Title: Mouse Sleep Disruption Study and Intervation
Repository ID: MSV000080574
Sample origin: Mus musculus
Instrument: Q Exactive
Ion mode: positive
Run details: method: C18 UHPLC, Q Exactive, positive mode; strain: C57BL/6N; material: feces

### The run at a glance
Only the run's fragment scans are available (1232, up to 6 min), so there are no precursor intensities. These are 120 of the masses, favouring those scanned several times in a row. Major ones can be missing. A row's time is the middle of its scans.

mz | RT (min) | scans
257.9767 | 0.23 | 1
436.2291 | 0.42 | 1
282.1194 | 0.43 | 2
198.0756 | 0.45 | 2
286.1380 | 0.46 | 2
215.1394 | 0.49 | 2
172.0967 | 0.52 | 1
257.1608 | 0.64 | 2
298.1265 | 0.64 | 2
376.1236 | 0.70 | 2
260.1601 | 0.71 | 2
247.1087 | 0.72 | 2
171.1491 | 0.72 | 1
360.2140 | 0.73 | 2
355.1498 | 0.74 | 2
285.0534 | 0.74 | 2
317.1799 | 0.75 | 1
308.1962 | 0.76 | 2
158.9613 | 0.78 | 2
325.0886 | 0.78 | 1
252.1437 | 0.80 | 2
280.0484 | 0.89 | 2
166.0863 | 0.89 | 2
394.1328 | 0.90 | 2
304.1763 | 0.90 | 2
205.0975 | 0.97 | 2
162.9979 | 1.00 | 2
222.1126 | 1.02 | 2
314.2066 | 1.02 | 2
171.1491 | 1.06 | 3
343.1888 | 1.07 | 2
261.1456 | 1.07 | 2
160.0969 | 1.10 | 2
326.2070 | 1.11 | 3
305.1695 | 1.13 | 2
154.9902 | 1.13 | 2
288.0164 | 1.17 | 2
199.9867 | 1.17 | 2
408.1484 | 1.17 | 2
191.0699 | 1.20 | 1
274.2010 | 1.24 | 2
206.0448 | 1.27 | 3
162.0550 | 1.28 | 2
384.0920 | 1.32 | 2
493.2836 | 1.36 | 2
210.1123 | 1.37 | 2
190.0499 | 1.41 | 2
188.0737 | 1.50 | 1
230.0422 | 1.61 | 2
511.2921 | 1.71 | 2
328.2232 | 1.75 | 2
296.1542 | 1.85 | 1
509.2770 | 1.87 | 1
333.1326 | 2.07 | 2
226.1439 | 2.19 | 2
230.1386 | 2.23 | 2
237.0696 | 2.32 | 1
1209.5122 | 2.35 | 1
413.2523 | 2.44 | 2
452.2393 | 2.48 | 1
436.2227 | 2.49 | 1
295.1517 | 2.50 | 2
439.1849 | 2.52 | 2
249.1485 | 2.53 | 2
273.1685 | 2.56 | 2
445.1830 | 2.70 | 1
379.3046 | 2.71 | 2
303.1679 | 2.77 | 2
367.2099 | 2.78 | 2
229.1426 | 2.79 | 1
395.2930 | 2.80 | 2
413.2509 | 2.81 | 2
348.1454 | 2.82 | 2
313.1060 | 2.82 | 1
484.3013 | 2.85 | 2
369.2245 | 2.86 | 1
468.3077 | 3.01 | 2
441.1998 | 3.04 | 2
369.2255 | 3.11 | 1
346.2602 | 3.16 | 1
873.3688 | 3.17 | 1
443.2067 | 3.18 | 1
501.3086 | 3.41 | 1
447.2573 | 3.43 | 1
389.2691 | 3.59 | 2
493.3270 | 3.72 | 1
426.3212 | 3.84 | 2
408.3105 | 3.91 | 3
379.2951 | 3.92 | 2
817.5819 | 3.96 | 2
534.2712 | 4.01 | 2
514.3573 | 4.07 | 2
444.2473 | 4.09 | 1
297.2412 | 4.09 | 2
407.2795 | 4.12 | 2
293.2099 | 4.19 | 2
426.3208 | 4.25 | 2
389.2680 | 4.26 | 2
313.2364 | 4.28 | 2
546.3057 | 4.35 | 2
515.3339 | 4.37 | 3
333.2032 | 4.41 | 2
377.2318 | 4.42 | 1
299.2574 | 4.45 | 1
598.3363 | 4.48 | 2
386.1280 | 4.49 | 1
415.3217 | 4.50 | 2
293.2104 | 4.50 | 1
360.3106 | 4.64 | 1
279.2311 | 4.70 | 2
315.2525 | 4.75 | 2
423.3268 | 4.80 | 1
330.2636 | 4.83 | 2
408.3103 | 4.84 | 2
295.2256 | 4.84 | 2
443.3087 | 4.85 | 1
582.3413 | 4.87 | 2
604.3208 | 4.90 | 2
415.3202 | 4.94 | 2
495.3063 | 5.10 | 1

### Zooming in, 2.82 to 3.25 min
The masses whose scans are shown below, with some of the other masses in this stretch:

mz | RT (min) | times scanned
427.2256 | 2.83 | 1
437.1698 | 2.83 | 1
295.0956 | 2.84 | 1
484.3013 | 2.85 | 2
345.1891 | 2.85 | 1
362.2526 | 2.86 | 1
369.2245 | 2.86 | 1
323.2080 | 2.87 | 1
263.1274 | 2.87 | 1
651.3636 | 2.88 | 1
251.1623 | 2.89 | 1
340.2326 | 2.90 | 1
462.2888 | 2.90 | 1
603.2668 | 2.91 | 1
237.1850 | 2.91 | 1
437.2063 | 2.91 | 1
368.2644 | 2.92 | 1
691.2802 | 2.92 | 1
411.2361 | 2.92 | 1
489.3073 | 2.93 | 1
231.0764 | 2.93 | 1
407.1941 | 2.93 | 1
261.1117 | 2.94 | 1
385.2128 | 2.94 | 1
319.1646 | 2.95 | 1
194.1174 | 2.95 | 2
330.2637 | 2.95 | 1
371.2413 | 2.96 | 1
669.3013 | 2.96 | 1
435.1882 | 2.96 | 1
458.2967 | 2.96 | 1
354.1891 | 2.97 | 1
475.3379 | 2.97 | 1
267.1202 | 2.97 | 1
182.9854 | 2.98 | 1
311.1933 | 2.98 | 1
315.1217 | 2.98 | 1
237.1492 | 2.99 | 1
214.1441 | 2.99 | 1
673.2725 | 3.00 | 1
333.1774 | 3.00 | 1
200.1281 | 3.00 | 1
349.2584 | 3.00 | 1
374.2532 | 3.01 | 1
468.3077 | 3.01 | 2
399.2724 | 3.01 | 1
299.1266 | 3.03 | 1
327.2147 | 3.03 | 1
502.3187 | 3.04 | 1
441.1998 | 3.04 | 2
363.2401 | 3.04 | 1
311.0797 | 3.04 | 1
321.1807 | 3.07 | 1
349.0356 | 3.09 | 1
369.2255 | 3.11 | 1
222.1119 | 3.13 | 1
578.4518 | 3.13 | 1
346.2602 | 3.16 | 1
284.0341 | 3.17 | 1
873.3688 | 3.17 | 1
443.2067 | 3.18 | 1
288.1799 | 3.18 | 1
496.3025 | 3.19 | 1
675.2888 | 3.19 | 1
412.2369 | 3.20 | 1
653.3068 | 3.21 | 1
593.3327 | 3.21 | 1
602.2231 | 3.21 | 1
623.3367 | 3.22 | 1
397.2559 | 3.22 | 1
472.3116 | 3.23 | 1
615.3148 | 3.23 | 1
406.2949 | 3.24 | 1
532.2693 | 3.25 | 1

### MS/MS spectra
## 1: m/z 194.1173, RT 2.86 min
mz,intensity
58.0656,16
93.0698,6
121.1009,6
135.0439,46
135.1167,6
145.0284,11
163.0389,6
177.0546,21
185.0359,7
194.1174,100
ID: Tentative composition C11H16NO2+. Confidence 0.79.
Ranked candidates for C11H16NO2 [M]+:
  (4-carboxyphenyl)methyl-trimethylazanium, C[N+](C)(C)Cc1ccc(C(=O)O)cc1 (16%)
  none of these (84%)
Annotated peaks:
  58.0656 C3H8N+
  93.0698 C7H9+
  121.1009 C9H13+ (C2H3NO2 lost)
  135.0439 C8H7O2+ (C3H9N lost)
  135.1167 C10H15+ (CHNO2 lost)
  194.1174 precursor

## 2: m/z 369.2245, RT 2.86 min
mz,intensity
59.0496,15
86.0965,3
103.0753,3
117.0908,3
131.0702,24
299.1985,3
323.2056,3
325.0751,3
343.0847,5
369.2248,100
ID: Low-mass fragments fit 86.0965 C5H12N+, 59.0496 C3H7O+. No confident formula. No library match.

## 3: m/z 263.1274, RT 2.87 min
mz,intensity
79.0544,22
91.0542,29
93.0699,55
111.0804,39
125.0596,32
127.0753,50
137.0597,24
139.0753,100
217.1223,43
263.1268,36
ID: Composition C15H19O4+; not identified further. Confidence 1.00.
Annotated peaks:
  79.0544 C6H7+
  91.0542 C7H7+
  93.0699 C7H9+
  111.0804 C7H11O+
  125.0596 C7H9O2+
  127.0753 C7H11O2+
  137.0597 C8H9O2+
  139.0753 C8H11O2+
  217.1223 C14H17O2+ (CH2O2 lost)
  263.1268 precursor

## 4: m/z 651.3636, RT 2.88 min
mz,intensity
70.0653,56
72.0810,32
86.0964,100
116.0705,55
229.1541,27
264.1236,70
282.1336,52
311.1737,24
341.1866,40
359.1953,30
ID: C32H51N4O10+; most likely C32H50N4O10 as [M+H]+. No structure assigned. This scan alone may not settle the call. Confidence 0.75.
Annotated peaks:
  70.0653 C4H8N+
  72.0810 C4H10N+
  86.0964 C5H12N+
  116.0705 C5H10NO2+
  229.1541 C11H21N2O3+
  264.1236 C14H18NO4+
  282.1336 C14H20NO5+
  311.1737 C19H23N2O2+
  341.1866 C20H25N2O3+
  359.1953 C20H27N2O4+

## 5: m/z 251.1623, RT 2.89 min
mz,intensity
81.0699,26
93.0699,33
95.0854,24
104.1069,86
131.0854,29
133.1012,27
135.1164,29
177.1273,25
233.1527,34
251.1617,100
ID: Precursor loses H2O to 233.1527. Low-mass fragments fit 135.1164 C10H15+, 133.1012 C10H13+, 131.0854 C10H11+, 104.1069 C5H14NO+, 95.0854 C7H11+, 93.0699 C7H9+, 81.0699 C6H9+. Often a marker: 104.1069 (choline); isomers are possible. No confident formula. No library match.

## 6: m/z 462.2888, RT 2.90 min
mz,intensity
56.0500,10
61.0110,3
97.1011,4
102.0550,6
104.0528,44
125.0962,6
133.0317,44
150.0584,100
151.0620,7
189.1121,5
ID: Tentative composition C23H44NO6S+. Confidence 0.72.
Annotated peaks:
  56.0500 C3H6N+
  97.1011 C7H13+
  102.0550 C4H8NO2+
  104.0528 C4H10NS+
  125.0962 C8H13O+
  133.0317 C5H9O2S+
  150.0584 C5H12NO2S+
  189.1121 C9H17O4+

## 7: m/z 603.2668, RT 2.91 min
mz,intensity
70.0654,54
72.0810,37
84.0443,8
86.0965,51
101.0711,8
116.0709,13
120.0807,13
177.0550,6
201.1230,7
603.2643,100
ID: Low-mass fragments fit 120.0807 C8H10N+, 116.0709 C5H10NO2+, 101.0711 C4H9N2O+, 86.0965 C5H12N+, 84.0443 C4H6NO+, 72.0810 C4H10N+, 70.0654 C4H8N+. Often a marker: 120.0807 (phenylalanine immonium), 86.0965 (leucine or isoleucine immonium), 70.0654 (proline immonium); isomers are possible. No confident formula. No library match.

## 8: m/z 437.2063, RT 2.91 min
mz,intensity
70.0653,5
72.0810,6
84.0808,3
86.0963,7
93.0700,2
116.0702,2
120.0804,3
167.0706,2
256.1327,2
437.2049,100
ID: Low-mass fragments fit 120.0804 C8H10N+, 116.0702 C5H10NO2+, 93.0700 C7H9+, 86.0963 C5H12N+, 84.0808 C5H10N+, 72.0810 C4H10N+, 70.0653 C4H8N+. Often a marker: 120.0804 (phenylalanine immonium), 86.0963 (leucine or isoleucine immonium), 84.0808 (lysine or pipecolate immonium); isomers are possible. Tentative formulas, best first: C25H29N2O5+ 0.48. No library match.

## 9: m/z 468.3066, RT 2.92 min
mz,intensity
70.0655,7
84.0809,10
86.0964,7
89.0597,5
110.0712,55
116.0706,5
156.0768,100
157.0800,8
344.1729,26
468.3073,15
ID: C24H42N3O6+; most likely C24H41N3O6 as [M+H]+. No structure assigned. Confidence 0.87. Class: Carboxylic acids and derivatives. This scan alone may not settle the call.
Annotated peaks:
  70.0655 C4H8N+
  84.0809 C5H10N+
  86.0964 C5H12N+
  110.0712 C5H8N3+
  116.0706 C5H10NO2+
  156.0768 C6H10N3O2+
  468.3073 precursor

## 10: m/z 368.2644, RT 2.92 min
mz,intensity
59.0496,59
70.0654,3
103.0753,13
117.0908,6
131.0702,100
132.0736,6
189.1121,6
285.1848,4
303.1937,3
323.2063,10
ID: C17H38NO7+; most likely C17H34O7 as [M+NH4]+. No structure assigned. Confidence 0.89. Class: Organooxygen compounds. This scan alone may not settle the call.
Annotated peaks:
  59.0496 C3H7O+
  103.0753 C5H11O2+
  117.0908 C6H13O2+
  131.0702 C6H11O3+
  189.1121 C9H17O4+
  323.2063 C15H31O7+ (C2H7N lost)

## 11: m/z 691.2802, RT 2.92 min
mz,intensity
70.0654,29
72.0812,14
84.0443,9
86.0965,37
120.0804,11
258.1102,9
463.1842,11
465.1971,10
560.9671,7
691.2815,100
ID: Tentative composition C35H44N2NaO11+. Another ion of the same compound would help confirm this. Confidence 0.71.
Annotated peaks:
  70.0654 C4H8N+
  72.0812 C4H10N+
  84.0443 C4H6NO+
  86.0965 C5H12N+
  120.0804 C8H10N+
  258.1102 C13H17NNaO3+
  691.2815 precursor

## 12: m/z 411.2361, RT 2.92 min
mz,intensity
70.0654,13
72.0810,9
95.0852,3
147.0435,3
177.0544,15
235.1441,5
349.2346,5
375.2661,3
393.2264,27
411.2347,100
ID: Precursor loses H2O to 393.2264. Low-mass fragments fit 95.0852 C7H11+, 72.0810 C4H10N+, 70.0654 C4H8N+. Often a marker: 70.0654 (proline immonium); isomers are possible. Tentative formulas, best first: C21H32N4NaO3+ 0.11. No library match.

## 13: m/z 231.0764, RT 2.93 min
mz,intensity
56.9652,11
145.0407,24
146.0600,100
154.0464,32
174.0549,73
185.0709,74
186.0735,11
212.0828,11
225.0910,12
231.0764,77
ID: Tentative composition C12H11N2O3+. The call may need more than this one scan. Confidence 0.72.
Ranked candidates for C12H10N2O3 [M+H]+:
  2-(quinoline-2-carbonylamino)acetic acid, O=C(O)CNC(=O)c1ccc2ccccc2n1 (28%)
  2-(isoquinoline-1-carbonylamino)acetic acid, O=C(O)CNC(=O)c1nccc2ccccc12 (in silico) (5%)
  none of these (67%)
Annotated peaks:
  146.0600 C9H8NO+ (C3H3NO2 lost)
  174.0549 C10H8NO2+ (C2H3NO lost)
  185.0709 C11H9N2O+ (CH2O2 lost)
  231.0764 precursor

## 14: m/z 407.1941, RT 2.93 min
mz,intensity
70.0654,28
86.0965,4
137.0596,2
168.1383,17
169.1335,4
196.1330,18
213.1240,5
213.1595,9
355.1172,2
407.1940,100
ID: C22H28N2NaO4+; most likely C22H28N2O4 as [M+Na]+. No structure assigned. Another ion of the same compound would help confirm this. Confidence 0.91.
Annotated peaks:
  70.0654 C4H8N+
  86.0965 C5H12N+
  137.0596 C8H9O2+
  168.1383 C10H18NO+
  169.1335 C9H17N2O+
  196.1330 C11H18NO2+
  213.1595 C11H21N2O2+
  407.1940 precursor

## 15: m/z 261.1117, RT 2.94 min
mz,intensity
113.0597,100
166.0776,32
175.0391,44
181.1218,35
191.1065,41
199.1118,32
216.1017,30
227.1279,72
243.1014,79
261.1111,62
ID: C15H17O4+; most likely C15H16O4 as [M+H]+. No structure assigned. Confidence 0.87.
Annotated peaks:
  113.0597 C6H9O2+
  166.0776 C13H10+•
  175.0391 C10H7O3+ (C5H10O lost)
  191.1065 C12H15O2+ (C3H2O2 lost)
  199.1118 C14H15O+ (CH2O3 lost)
  243.1014 C15H15O3+ (H2O lost)
  261.1111 precursor

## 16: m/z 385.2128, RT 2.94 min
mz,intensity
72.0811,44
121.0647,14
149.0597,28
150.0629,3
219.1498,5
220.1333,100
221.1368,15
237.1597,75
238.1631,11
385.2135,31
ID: Elutes with scan 14, and together they fit one molecule, C22H28N2O4, as [M+Na]+ there and [M+H]+ here. So this ion is probably C22H29N2O4+.
Annotated peaks:
  72.0811 C4H10N+
  121.0647 C8H9O+
  149.0597 C9H9O2+
  219.1498 C13H19N2O+
  220.1333 C13H18NO2+
  237.1597 C13H21N2O2+
  385.2135 precursor

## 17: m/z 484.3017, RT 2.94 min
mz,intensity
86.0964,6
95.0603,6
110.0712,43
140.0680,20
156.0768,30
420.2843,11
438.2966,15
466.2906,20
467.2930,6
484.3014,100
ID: Tentative composition C24H42N3O7+. Another ion of the same compound would help confirm this. Confidence 0.62.
Annotated peaks:
  86.0964 C5H12N+
  95.0603 C5H7N2+
  110.0712 C5H8N3+
  156.0768 C6H10N3O2+
  420.2843 C23H38N3O4+ (CH2O2 + H2O lost)
  438.2966 C23H40N3O5+ (CH2O2 lost)
  466.2906 C24H40N3O6+ (H2O lost)
  484.3014 precursor

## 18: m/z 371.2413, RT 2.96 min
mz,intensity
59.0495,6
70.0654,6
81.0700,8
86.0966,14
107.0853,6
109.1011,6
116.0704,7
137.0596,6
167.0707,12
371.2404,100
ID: Low-mass fragments fit 116.0704 C5H10NO2+, 109.1011 C8H13+, 107.0853 C8H11+, 86.0966 C5H12N+, 81.0700 C6H9+, 70.0654 C4H8N+, 59.0495 C3H7O+. Often a marker: 86.0966 (leucine or isoleucine immonium), 70.0654 (proline immonium); isomers are possible. No confident formula. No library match.

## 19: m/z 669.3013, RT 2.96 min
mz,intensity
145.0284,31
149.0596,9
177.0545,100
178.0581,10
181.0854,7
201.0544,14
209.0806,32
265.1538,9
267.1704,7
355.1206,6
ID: Tentative composition C35H45N2O11+. Confidence 0.78.
Annotated peaks:
  145.0284 C9H5O2+
  149.0596 C9H9O2+
  177.0545 C10H9O3+
  181.0854 C10H13O3+
  201.0544 C12H9O3+
  209.0806 C11H13O4+
  265.1538 C14H21N2O3+
  267.1704 C14H23N2O3+

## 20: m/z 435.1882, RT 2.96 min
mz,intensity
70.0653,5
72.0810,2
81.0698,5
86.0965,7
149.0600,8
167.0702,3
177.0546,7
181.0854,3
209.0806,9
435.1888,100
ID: C23H28N2NaO5+; most likely C23H28N2O5 as [M+Na]+. No structure assigned. Confidence 0.89. Class: Cinnamic acids and derivatives. Another ion of the same compound would help confirm this.
Annotated peaks:
  70.0653 C4H8N+
  72.0810 C4H10N+
  81.0698 C6H9+
  86.0965 C5H12N+
  149.0600 C9H9O2+
  167.0702 C9H11O3+
  177.0546 C10H9O3+
  181.0854 C10H13O3+
  209.0806 C11H13O4+
  435.1888 precursor

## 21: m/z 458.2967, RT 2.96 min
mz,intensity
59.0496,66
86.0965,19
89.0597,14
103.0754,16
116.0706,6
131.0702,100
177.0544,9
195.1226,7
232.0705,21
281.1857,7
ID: Tentative composition C20H44NO10+. Confidence 0.54.
Annotated peaks:
  59.0496 C3H7O+
  89.0597 C4H9O2+
  103.0754 C5H11O2+
  131.0702 C6H11O3+
  177.0544 C10H9O3+
  195.1226 C8H19O5+

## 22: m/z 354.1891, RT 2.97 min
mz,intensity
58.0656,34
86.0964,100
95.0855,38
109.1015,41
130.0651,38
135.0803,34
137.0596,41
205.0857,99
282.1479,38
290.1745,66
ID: C18H28NO6+; most likely C18H27NO6 as [M+H]+. No structure assigned. Confidence 0.91. Class: Carboxylic acids and derivatives.
Ranked candidates for C18H27NO6 [M+H]+:
  CCC(C)C(NC(=O)CC1CCC(=O)C1CC=CCC(=O)O)C(=O)O (48%)
  none of these (52%)
Annotated peaks:
  58.0656 C3H8N+
  86.0964 C5H12N+
  95.0855 C7H11+
  109.1015 C8H13+
  130.0651 C9H8N+
  135.0803 C9H11O+
  137.0596 C8H9O2+
  205.0857 C12H13O3+
  282.1479 C18H20NO2+
  290.1745 C17H24NO3+ (CH2O2 + H2O lost)

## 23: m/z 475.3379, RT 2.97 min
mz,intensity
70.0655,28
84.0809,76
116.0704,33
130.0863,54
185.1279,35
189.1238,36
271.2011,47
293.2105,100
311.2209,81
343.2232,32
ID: Tentative composition C24H47N2O7+. Confidence 0.59.
Annotated peaks:
  70.0655 C4H8N+
  84.0809 C5H10N+
  116.0704 C5H10NO2+
  130.0863 C6H12NO2+
  185.1279 C9H17N2O2+
  189.1238 C8H17N2O3+
  271.2011 C14H27N2O3+
  311.2209 C18H31O4+
  343.2232 C17H31N2O5+

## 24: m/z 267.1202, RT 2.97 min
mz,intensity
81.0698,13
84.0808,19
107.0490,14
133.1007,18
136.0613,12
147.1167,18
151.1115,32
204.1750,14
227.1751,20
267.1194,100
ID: Low-mass fragments fit 84.0808 C5H10N+, 81.0698 C6H9+. Often a marker: 84.0808 (lysine or pipecolate immonium); isomers are possible. No confident formula. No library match.

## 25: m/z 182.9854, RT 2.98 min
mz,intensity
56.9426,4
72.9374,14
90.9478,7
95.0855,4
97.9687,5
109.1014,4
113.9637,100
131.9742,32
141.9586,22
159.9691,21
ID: Likely inorganic or metal-containing ion. Confidence 0.80.

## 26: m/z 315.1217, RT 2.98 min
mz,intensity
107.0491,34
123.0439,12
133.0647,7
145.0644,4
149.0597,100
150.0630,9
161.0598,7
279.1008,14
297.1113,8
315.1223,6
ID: C18H19O5+; most likely C18H18O5 as [M+H]+. No structure assigned. Confidence 0.99. Class: Furanoid lignans.
Ranked candidates for C18H18O5 [M+H]+:
  4-Hydroxyenterolactone, O=C1OCC(Cc2cccc(O)c2)C1Cc1ccc(O)c(O)c1 (23%)
  4'-Hydroxyenterolactone, O=C1OCC(Cc2ccc(O)c(O)c2)C1Cc1cccc(O)c1 (20%)
  5-Hydroxyenterolactone, O=C1OCC(Cc2cccc(O)c2)C1Cc1cc(O)cc(O)c1 (6%)
  2'-Hydroxyenterolactone, O=C1OCC(Cc2cccc(O)c2O)C1Cc1cccc(O)c1 (5%)
  none of these (46%)
Annotated peaks:
  107.0491 C7H7O+
  123.0439 C7H7O2+
  133.0647 C9H9O+
  149.0597 C9H9O2+
  161.0598 C10H9O2+
  279.1008 C18H15O3+ (2 H2O lost)
  297.1113 C18H17O4+ (H2O lost)
  315.1223 precursor

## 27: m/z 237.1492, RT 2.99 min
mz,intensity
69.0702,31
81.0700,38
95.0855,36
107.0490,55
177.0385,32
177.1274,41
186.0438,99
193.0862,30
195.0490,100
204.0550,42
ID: Precursor loses C2H4O2 to 177.1274. Low-mass fragments fit 95.0855 C7H11+, 81.0700 C6H9+, 69.0702 C5H9+. No confident formula. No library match.

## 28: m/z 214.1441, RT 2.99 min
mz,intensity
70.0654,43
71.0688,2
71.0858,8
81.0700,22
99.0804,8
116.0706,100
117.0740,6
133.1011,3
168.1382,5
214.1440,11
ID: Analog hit: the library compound | CCCCCCCCCCCC(=O)N1CCCC1C(=O)O | [M+H]+ | delta -84.0939 | -C6H12. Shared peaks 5, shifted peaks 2. Ion C11H20NO3+, neutral C11H19NO3. Reads as C6H12 fewer (shorter chain). Treat the relationship as a lead only.
Annotated peaks:
  70.0654 C4H8N+
  71.0858 C5H11+
  81.0700 C6H9+
  99.0804 C6H11O+
  116.0706 C5H10NO2+ (C6H10O lost)
  168.1382 C10H18NO+ (CH2O2 lost)
  214.1440 precursor

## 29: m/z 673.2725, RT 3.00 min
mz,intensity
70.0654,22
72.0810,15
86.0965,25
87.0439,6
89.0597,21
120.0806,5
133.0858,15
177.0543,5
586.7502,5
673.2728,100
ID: Low-mass fragments fit 120.0806 C8H10N+, 89.0597 C4H9O2+, 87.0439 C4H7O2+, 86.0965 C5H12N+, 72.0810 C4H10N+, 70.0654 C4H8N+. Often a marker: 120.0806 (phenylalanine immonium), 89.0597 (polyethylene glycol unit), 86.0965 (leucine or isoleucine immonium); isomers are possible. No confident formula. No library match.

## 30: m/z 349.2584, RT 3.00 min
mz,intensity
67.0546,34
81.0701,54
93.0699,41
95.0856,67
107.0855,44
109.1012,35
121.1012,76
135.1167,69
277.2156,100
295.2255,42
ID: C18H37O6+; most likely C18H36O6 as [M+H]+. No structure assigned. Confidence 0.98. Class: Fatty Acyls.
Ranked candidates for C18H36O6 [M+H]+:
  9,10,12,13-Tetrahydroxyoctadecanoic acid, CCCCCC(O)C(O)CC(O)C(O)CCCCCCCC(=O)O (19%)
  O=C(O)CCCCCCCC(O)CCC(O)C(O)CCCCCO (in silico) (5%)
  none of these (76%)
Annotated peaks:
  67.0546 C5H7+
  81.0701 C6H9+
  93.0699 C7H9+
  95.0856 C7H11+
  107.0855 C8H11+
  109.1012 C8H13+
  121.1012 C9H13+
  135.1167 C10H15+
  277.2156 C18H29O2+
  295.2255 C18H31O3+ (3 H2O lost)

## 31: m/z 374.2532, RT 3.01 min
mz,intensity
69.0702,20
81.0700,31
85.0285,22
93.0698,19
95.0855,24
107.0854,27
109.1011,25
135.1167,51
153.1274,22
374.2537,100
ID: Lipid: CAR 12:1;O2 (C19H35NO6, [M+H]+).
Annotated peaks:
  69.0702 C5H9+
  81.0700 C6H9+
  85.0285 C4H5O2+
  93.0698 C7H9+
  95.0855 C7H11+
  107.0854 C8H11+
  109.1011 C8H13+
  135.1167 C10H15+
  153.1274 C10H17O+
  374.2537 precursor

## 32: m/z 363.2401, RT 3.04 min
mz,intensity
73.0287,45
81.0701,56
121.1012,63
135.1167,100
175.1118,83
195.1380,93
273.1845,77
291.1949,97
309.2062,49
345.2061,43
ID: C18H35O7+; most likely C18H34O7 as [M+H]+. No structure assigned. Confidence 0.95.
Annotated peaks:
  73.0287 C3H5O2+
  81.0701 C6H9+
  121.1012 C9H13+
  135.1167 C10H15+
  175.1118 C12H15O+
  195.1380 C12H19O2+
  273.1845 C18H25O2+
  291.1949 C18H27O3+
  309.2062 C18H29O4+ (3 H2O lost)

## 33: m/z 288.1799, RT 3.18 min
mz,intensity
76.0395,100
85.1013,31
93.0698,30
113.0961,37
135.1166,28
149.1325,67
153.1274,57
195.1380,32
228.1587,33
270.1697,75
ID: C14H26NO5+; most likely C14H25NO5 as [M+H]+. No structure assigned. Confidence 0.80. Class: Carboxylic acids and derivatives.
Annotated peaks:
  76.0395 C2H6NO2+
  85.1013 C6H13+
  93.0698 C7H9+
  113.0961 C7H13O+
  135.1166 C10H15+
  149.1325 C11H17+
  153.1274 C10H17O+
  195.1380 C12H19O2+ (C2H7NO3 lost)
  228.1587 C12H22NO3+ (C2H4O2 lost)
  270.1697 C14H24NO4+ (H2O lost)

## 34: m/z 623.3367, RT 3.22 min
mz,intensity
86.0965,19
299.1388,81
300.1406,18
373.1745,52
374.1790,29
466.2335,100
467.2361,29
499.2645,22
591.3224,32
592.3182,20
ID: Low-mass fragments fit 86.0965 C5H12N+. Often a marker: 86.0965 (leucine or isoleucine immonium); isomers are possible. No confident formula. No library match.

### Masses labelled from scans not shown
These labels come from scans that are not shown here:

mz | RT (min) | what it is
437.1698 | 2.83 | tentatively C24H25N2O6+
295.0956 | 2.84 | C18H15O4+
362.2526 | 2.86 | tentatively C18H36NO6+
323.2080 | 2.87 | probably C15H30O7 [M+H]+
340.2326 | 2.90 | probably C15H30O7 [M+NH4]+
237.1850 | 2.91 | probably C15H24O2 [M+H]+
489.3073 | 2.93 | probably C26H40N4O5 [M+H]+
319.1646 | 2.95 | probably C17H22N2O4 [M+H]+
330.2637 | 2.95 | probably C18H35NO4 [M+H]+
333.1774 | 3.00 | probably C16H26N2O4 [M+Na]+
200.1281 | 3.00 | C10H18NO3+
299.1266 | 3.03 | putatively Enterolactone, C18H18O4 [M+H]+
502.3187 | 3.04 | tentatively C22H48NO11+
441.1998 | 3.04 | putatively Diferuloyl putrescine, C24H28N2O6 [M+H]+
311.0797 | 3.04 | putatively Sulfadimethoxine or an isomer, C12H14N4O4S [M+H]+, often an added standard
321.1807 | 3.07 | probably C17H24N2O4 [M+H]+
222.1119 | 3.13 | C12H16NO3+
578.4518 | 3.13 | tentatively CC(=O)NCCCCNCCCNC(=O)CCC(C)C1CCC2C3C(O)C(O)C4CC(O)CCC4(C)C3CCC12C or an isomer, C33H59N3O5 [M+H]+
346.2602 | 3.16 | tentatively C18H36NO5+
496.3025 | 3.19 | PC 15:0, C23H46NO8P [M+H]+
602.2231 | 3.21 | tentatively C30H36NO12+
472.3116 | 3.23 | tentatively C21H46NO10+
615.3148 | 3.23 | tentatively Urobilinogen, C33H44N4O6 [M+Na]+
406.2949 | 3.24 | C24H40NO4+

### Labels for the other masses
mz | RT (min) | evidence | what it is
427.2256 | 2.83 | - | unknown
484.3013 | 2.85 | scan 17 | tentatively C24H42N3O7+
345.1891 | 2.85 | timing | probably [M+Na]+ of the molecule that gives 323.2080 (C15H30O7)
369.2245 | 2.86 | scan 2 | unknown
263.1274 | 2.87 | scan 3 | C15H19O4+
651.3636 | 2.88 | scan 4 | probably C32H50N4O10 [M+H]+
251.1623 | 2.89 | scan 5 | unknown
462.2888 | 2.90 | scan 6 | tentatively C23H44NO6S+
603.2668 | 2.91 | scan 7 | unknown
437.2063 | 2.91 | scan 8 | unknown
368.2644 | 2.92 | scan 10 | probably C17H34O7 [M+NH4]+
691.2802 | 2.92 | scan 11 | tentatively C35H44N2NaO11+
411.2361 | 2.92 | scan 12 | unknown
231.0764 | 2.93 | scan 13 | tentatively C12H11N2O3+
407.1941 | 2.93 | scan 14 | probably C22H28N2O4 [M+Na]+
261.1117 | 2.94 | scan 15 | probably C15H16O4 [M+H]+
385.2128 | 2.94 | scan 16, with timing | probably [M+H]+ of the molecule that gives 407.1941 (C22H28N2O4)
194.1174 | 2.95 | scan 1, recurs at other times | tentatively C11H16NO2+ (perhaps background, or a peak's tail)
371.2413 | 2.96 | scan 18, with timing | probably [M+Na]+ of the molecule that gives 349.2584 (C18H36O6)
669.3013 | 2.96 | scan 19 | tentatively C35H45N2O11+
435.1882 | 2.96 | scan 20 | probably C23H28N2O5 [M+Na]+
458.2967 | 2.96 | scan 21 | tentatively C20H44NO10+, in a PEG-type series, so probably a contaminant
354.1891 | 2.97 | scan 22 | probably C18H27NO6 [M+H]+
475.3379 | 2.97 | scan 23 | tentatively C24H47N2O7+
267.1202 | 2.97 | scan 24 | unknown
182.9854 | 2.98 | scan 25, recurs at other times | probably an inorganic or metal-containing ion (perhaps background, or a peak's tail)
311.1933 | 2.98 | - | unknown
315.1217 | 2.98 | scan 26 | probably C18H18O5 [M+H]+
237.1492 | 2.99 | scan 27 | unknown
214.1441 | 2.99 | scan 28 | probably C11H19NO3 [M+H]+
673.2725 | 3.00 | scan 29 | unknown
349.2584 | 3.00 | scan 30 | probably C18H36O6 [M+H]+
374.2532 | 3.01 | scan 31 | CAR 12:1;O2, C19H35NO6 [M+H]+
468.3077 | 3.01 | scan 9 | probably C24H41N3O6 [M+H]+
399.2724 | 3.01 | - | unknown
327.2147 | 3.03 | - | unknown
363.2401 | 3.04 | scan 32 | probably C18H34O7 [M+H]+
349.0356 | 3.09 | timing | probably [M+K]+ of the molecule that gives 311.0797 (putatively Sulfadimethoxine or an isomer), often an added standard
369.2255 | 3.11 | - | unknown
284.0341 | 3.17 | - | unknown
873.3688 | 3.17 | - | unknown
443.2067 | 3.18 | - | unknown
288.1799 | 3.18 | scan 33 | probably C14H25NO5 [M+H]+
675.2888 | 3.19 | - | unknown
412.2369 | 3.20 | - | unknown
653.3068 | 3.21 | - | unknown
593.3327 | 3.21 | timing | probably [M+H]+ of the molecule that gives 615.3148 (tentatively Urobilinogen)
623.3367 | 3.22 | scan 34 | unknown
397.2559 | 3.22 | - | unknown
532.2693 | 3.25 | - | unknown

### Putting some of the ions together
- At 2.87 min, 2 masses probably come from one molecule, C15H30O7: 323.2080 [M+H]+ and 345.1891 [M+Na]+.
- At 2.93 min, 2 masses probably come from one molecule, C22H28N2O4: 407.1941 [M+Na]+ and 385.2128 [M+H]+.
- At 3.00 min, 2 masses probably come from one molecule, C18H36O6: 349.2584 [M+H]+ and 371.2413 [M+Na]+.
- At 3.04 min, 2 masses probably come from one molecule, putatively Sulfadimethoxine or an isomer (C12H14N4O4S), often an added standard: 311.0797 [M+H]+ and 349.0356 [M+K]+.
- At 3.23 min, 2 masses probably come from one molecule, tentatively Urobilinogen (C33H44N4O6): 615.3148 [M+Na]+ and 593.3327 [M+H]+.